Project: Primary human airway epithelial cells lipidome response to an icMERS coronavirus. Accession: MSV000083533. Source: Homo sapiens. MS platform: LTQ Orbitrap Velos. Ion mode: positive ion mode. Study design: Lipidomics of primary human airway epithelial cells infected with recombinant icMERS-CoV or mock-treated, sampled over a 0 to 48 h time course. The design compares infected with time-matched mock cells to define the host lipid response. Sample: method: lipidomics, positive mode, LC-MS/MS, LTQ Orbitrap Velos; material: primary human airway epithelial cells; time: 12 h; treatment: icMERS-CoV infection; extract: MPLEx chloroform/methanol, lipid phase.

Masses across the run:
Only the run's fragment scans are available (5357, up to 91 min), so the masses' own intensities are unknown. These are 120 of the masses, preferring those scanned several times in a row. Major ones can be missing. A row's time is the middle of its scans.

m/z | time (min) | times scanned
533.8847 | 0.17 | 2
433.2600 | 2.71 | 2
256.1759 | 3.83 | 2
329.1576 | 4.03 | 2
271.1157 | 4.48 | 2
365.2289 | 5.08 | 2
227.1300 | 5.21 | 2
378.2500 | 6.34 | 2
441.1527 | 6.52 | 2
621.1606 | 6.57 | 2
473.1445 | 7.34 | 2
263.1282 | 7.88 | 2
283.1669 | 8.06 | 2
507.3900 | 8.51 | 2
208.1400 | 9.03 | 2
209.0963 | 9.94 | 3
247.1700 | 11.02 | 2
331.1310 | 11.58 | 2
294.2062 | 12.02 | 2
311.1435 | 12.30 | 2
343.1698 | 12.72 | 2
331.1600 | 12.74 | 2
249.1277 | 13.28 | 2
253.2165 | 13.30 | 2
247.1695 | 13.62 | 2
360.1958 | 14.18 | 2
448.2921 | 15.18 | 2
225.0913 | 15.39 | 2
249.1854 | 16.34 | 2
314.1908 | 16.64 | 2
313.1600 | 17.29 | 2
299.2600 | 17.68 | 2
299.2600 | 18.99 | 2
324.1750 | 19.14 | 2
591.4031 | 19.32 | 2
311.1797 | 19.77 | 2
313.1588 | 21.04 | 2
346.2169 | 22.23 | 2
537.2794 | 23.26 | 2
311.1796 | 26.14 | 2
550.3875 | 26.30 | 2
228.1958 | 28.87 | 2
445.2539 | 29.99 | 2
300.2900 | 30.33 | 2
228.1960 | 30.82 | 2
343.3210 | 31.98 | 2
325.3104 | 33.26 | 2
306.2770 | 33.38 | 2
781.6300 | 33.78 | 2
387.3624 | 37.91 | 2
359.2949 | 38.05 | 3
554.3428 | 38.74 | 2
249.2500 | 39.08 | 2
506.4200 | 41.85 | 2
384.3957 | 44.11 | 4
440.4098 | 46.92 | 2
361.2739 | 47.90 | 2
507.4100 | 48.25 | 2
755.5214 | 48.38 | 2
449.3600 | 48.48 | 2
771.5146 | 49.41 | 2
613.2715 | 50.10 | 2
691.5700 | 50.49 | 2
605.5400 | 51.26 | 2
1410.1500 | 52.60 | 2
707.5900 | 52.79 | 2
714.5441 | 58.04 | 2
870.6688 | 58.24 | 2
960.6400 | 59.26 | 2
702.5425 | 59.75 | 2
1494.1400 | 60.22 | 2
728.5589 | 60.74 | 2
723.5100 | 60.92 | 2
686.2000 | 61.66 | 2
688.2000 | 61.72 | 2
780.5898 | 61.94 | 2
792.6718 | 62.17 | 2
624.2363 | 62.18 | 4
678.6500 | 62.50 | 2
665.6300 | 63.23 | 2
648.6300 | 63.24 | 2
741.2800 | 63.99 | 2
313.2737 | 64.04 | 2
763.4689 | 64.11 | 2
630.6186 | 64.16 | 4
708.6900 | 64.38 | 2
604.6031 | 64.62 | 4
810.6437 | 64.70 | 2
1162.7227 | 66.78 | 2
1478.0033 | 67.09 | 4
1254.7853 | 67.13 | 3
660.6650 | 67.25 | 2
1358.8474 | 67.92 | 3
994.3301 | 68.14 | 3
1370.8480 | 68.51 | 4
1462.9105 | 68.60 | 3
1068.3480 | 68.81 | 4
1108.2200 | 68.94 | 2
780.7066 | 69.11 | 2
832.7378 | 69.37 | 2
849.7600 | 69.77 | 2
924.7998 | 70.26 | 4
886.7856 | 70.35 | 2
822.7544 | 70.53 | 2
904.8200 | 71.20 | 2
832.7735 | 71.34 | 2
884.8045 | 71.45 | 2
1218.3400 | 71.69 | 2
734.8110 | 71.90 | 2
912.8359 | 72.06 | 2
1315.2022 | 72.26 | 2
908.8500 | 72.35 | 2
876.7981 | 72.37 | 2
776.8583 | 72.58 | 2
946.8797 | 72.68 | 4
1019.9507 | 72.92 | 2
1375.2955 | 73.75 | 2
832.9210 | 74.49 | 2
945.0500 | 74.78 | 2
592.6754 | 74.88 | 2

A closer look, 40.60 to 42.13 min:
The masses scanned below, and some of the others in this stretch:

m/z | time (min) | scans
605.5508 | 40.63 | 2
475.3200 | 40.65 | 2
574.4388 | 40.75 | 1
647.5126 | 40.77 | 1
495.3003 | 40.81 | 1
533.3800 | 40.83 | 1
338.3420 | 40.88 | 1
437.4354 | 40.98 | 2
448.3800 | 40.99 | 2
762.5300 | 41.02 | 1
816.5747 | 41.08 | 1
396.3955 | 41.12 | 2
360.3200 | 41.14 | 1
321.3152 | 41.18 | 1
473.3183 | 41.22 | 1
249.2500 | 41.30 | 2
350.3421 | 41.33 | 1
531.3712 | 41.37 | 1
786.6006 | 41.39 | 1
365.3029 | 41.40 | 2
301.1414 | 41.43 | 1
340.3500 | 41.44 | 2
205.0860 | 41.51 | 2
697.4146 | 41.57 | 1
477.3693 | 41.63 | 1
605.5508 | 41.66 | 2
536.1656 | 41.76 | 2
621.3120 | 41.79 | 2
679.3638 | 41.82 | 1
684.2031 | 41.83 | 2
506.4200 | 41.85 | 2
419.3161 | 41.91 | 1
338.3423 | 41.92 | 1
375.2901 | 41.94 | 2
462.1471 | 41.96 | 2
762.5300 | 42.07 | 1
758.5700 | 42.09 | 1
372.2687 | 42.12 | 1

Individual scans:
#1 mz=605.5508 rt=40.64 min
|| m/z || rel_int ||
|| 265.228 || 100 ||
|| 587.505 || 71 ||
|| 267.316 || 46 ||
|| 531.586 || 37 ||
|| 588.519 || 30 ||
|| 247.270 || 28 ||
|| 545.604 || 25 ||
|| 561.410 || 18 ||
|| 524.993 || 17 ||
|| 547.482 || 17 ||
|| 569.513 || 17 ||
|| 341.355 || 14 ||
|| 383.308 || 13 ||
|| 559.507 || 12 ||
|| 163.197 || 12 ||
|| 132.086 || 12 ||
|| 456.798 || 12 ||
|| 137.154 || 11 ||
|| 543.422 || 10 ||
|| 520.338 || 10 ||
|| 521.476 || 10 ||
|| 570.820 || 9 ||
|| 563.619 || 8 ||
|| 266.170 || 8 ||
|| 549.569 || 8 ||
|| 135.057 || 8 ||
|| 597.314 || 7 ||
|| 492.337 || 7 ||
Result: Ion formula C39H73O4+; adduct and structure open. This scan alone may not settle the call.

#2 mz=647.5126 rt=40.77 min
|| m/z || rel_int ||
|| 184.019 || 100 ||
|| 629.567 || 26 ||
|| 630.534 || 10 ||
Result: Tentative formulas, best first: C35H72N2O6P+ 0.22. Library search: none.

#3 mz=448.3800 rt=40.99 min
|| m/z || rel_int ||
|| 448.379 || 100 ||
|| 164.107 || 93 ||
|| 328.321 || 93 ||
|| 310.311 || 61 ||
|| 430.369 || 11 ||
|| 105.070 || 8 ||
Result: Formula only (level 4): C28H49NO3, [M+H]+.
Assigned peaks: 448.379 C28H50NO3+ precursor; 430.369 C28H48NO2+ loss of H2O; 328.321 C20H42NO2+; 310.311 C20H40NO+; 164.107 C10H14NO+; 105.070 C8H9+

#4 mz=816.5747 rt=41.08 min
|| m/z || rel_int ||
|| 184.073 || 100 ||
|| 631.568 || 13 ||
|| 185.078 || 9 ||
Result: [M+H]+ of PS 38:2, C44H82NO10P. Confidence 0.93.
Assigned peaks: 631.568 C41H75O4+; 184.073 C5H15NO4P+

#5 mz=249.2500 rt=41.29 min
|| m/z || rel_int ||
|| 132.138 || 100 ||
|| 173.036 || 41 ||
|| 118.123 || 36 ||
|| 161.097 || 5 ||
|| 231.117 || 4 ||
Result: No confident formula. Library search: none.

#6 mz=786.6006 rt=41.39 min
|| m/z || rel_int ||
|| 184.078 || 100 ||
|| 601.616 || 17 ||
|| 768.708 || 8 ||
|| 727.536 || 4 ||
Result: Ion formula C44H85NO8P+; adduct and structure open. Much of the strong signal is not assigned to this ion.

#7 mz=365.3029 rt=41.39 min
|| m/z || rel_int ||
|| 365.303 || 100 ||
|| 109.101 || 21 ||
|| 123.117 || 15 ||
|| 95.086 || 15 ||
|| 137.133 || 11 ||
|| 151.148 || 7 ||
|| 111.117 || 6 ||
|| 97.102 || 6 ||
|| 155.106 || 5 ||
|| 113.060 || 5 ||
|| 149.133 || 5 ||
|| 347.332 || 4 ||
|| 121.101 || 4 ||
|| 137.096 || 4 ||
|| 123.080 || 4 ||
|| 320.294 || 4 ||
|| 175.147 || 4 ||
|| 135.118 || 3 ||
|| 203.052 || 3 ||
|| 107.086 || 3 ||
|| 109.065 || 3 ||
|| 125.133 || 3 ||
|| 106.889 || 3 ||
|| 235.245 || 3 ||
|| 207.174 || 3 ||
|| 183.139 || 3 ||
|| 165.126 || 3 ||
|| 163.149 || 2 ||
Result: Ion formula C23H41O3+; adduct and structure open. Confidence 0.98.
Assigned peaks: 365.303 C23H41O3+ precursor; 207.174 C14H23O+; 163.149 C12H19+; 155.106 C9H15O2+; 151.148 C11H19+; 149.133 C11H17+; 137.133 C10H17+; 137.096 C9H13O+; 135.118 C10H15+; 125.133 C9H17+; 123.117 C9H15+; 123.080 C8H11O+; 121.101 C9H13+; 113.060 C6H9O2+; 111.117 C8H15+; 109.101 C8H13+; 109.065 C7H9O+; 107.086 C8H11+; 97.102 C7H13+; 95.086 C7H11+

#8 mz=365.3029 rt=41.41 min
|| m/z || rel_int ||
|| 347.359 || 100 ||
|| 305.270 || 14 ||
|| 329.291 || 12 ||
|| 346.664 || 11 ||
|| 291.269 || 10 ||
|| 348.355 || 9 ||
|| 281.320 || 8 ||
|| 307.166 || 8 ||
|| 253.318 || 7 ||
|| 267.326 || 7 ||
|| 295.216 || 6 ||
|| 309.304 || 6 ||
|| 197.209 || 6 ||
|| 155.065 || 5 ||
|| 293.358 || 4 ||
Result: Ion formula C23H41O3+; adduct and structure open. This scan alone may not settle the call. Much of the strong signal is not assigned to this ion.

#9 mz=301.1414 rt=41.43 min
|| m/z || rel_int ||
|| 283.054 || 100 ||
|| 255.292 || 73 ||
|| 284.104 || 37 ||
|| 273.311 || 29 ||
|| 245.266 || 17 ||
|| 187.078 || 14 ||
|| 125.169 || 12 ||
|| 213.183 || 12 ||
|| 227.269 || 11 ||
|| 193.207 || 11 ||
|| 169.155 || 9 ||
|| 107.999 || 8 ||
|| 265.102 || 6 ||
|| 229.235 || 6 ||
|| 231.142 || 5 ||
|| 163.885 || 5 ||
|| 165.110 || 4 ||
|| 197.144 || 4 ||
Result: Best ion formula, uncertain: C16H22NaO4+. Another ion of the same compound would help confirm this.

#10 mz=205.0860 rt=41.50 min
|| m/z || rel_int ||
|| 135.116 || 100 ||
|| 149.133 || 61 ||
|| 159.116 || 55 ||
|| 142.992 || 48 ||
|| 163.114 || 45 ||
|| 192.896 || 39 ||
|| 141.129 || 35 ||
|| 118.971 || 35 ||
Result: Ion formula C12H13O3+; adduct and structure open. This scan alone may not settle the call.

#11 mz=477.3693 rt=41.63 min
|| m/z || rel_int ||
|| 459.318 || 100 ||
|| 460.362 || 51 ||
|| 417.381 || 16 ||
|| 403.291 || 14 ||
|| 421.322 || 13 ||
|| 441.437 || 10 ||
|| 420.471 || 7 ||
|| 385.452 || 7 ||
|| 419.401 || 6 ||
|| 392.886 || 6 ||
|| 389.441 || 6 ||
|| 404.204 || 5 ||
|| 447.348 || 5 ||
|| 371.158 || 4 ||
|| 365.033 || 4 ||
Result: Best ion formula, uncertain: C28H49N2O4+. This scan alone may not settle the call.

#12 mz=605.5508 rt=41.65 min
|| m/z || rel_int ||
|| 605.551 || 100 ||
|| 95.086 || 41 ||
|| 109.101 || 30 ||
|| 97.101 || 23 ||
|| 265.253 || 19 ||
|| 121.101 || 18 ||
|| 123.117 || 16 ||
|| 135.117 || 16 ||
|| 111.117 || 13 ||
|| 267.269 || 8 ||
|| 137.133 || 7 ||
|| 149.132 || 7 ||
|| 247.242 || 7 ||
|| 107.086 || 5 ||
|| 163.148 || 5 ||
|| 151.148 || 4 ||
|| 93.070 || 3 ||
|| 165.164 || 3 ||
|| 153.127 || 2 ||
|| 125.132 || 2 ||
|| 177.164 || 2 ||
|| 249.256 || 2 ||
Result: Ion formula C39H73O4+; adduct and structure open. Confidence 0.96. Likely class: Glycerolipids.
Assigned peaks: 605.551 C39H73O4+ precursor; 267.269 C18H35O+; 265.253 C18H33O+; 247.242 C18H31+; 177.164 C13H21+; 165.164 C12H21+; 163.148 C12H19+; 153.127 C10H17O+; 151.148 C11H19+; 149.132 C11H17+; 137.133 C10H17+; 135.117 C10H15+; 125.132 C9H17+; 123.117 C9H15+; 121.101 C9H13+; 111.117 C8H15+; 109.101 C8H13+; 107.086 C8H11+; 97.101 C7H13+; 95.086 C7H11+; 93.070 C7H9+

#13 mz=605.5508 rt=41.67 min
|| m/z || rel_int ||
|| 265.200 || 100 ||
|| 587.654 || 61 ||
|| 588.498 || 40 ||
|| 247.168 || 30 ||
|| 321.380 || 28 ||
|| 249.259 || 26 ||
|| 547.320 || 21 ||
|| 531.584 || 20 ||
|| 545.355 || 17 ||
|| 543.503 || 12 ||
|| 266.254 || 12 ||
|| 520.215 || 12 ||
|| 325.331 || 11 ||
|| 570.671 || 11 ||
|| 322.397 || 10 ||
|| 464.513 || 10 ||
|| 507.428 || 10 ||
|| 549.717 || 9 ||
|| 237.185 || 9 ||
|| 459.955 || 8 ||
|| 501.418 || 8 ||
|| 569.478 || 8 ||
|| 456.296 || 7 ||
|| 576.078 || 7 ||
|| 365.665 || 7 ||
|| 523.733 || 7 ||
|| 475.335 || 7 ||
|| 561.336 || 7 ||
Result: Ion formula C39H73O4+; adduct and structure open. This scan alone may not settle the call.

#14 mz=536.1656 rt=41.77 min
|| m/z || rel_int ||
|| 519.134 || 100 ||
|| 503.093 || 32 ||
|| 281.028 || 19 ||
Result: Reads as siloxane background ion. This scan alone may not settle the call. Confidence 0.93.

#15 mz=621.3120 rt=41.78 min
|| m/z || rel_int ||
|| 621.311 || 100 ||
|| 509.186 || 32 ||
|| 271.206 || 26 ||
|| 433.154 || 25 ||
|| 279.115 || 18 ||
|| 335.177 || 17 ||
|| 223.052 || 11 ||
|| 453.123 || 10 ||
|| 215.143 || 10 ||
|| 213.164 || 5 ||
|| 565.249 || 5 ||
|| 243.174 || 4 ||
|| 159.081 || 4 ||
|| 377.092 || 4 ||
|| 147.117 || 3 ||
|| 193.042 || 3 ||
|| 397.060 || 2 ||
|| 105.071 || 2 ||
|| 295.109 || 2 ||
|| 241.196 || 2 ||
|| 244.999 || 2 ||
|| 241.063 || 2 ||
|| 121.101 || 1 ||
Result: Ion C33H51O7P2+, likely [M+H]+ of C33H50O7P2; structure open. Confidence 0.96. Likely class: Benzene and substituted derivatives.
Assigned peaks: 621.311 C33H51O7P2+ precursor; 565.249 C29H43O7P2+ loss of C4H8; 509.186 C25H35O7P2+; 453.123 C21H27O7P2+; 433.154 C19H31O7P2+; 397.060 C17H19O7P2+; 377.092 C15H23O7P2+; 335.177 C19H28O3P+; 295.109 C15H20O4P+; 279.115 C15H20O3P+; 271.206 C19H27O+; 243.174 C17H23O+; 241.196 C18H25+; 241.063 C11H14O4P+; 223.052 C11H12O3P+; 215.143 C15H19O+; 213.164 C16H21+; 159.081 C11H11O+; 147.117 C11H15+; 121.101 C9H13+; 105.071 C8H9+

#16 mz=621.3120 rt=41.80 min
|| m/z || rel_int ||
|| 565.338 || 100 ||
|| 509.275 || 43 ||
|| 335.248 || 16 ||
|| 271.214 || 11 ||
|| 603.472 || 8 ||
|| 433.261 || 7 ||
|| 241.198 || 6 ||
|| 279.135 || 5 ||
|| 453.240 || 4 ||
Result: Ion formula C33H51O7P2+; adduct and structure open. This scan alone may not settle the call. Much of the strong signal is not assigned to this ion.

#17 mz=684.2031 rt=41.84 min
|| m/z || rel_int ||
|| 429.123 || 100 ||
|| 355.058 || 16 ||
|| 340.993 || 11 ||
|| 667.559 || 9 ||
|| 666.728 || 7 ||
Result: Reads as siloxane background ion. This scan alone may not settle the call. Confidence 0.93.

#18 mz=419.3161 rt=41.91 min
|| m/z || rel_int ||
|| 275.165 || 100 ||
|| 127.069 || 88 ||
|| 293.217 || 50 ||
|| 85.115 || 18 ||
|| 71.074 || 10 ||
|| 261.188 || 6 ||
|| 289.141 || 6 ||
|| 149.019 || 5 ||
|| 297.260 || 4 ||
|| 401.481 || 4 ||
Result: Ion formula C26H43O4+; adduct and structure open. Much of the strong signal is not assigned to this ion.

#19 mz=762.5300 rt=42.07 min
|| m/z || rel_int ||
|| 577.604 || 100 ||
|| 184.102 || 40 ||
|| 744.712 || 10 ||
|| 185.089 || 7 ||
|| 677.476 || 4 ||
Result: Best ion formula, uncertain: C40H77NO10P+. Another ion of the same compound would help confirm this. Much of the strong signal is not assigned to this ion.

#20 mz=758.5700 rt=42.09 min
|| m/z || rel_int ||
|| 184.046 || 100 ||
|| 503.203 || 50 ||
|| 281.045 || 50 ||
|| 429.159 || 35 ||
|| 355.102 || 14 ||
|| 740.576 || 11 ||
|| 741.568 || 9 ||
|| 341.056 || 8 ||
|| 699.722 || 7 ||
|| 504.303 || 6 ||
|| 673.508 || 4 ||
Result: Best ion formula, uncertain: C42H81NO8P+.

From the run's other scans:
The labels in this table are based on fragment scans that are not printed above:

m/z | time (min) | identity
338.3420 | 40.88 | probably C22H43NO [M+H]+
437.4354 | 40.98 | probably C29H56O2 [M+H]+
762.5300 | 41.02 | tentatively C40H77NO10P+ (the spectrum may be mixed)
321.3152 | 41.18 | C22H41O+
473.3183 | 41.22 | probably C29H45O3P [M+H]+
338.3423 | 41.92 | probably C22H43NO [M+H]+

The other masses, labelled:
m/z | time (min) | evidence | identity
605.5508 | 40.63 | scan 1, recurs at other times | probably C39H73O4+ (perhaps background, or a peak's tail)
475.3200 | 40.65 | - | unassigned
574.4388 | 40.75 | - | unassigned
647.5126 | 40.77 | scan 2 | unassigned
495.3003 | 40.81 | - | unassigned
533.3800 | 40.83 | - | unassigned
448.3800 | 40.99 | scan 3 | probably C28H49NO3 [M+H]+
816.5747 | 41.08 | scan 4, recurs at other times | PS 38:2, C44H82NO10P [M+H]+ (perhaps background, or a peak's tail)
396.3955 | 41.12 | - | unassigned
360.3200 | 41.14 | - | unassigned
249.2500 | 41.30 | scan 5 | unassigned
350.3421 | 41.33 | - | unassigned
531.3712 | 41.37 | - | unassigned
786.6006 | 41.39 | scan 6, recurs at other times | probably C44H85NO8P+ (the spectrum may be mixed) (perhaps background, or a peak's tail)
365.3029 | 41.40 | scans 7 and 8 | C23H41O3+
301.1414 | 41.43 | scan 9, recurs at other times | tentatively C16H22NaO4+ (perhaps background, or a peak's tail)
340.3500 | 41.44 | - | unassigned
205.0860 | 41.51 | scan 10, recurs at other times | probably C12H13O3+ (perhaps background, or a peak's tail)
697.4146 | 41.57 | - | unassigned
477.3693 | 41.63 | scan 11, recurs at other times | tentatively C28H49N2O4+ (perhaps background, or a peak's tail)
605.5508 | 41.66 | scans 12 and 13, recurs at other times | C39H73O4+ (perhaps background, or a peak's tail)
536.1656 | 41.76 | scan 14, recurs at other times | probably a siloxane background ion (perhaps background, or a peak's tail)
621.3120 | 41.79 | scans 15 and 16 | probably C33H50O7P2 [M+H]+
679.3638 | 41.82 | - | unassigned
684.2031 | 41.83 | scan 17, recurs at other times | probably a siloxane background ion (perhaps background, or a peak's tail)
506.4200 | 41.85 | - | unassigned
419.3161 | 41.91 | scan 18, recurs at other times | probably C26H43O4+ (the spectrum may be mixed) (perhaps background, or a peak's tail)
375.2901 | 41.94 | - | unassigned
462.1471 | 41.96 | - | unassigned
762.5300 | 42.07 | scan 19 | tentatively C40H77NO10P+ (the spectrum may be mixed)
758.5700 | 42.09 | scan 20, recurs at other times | tentatively C42H81NO8P+ (perhaps background, or a peak's tail)
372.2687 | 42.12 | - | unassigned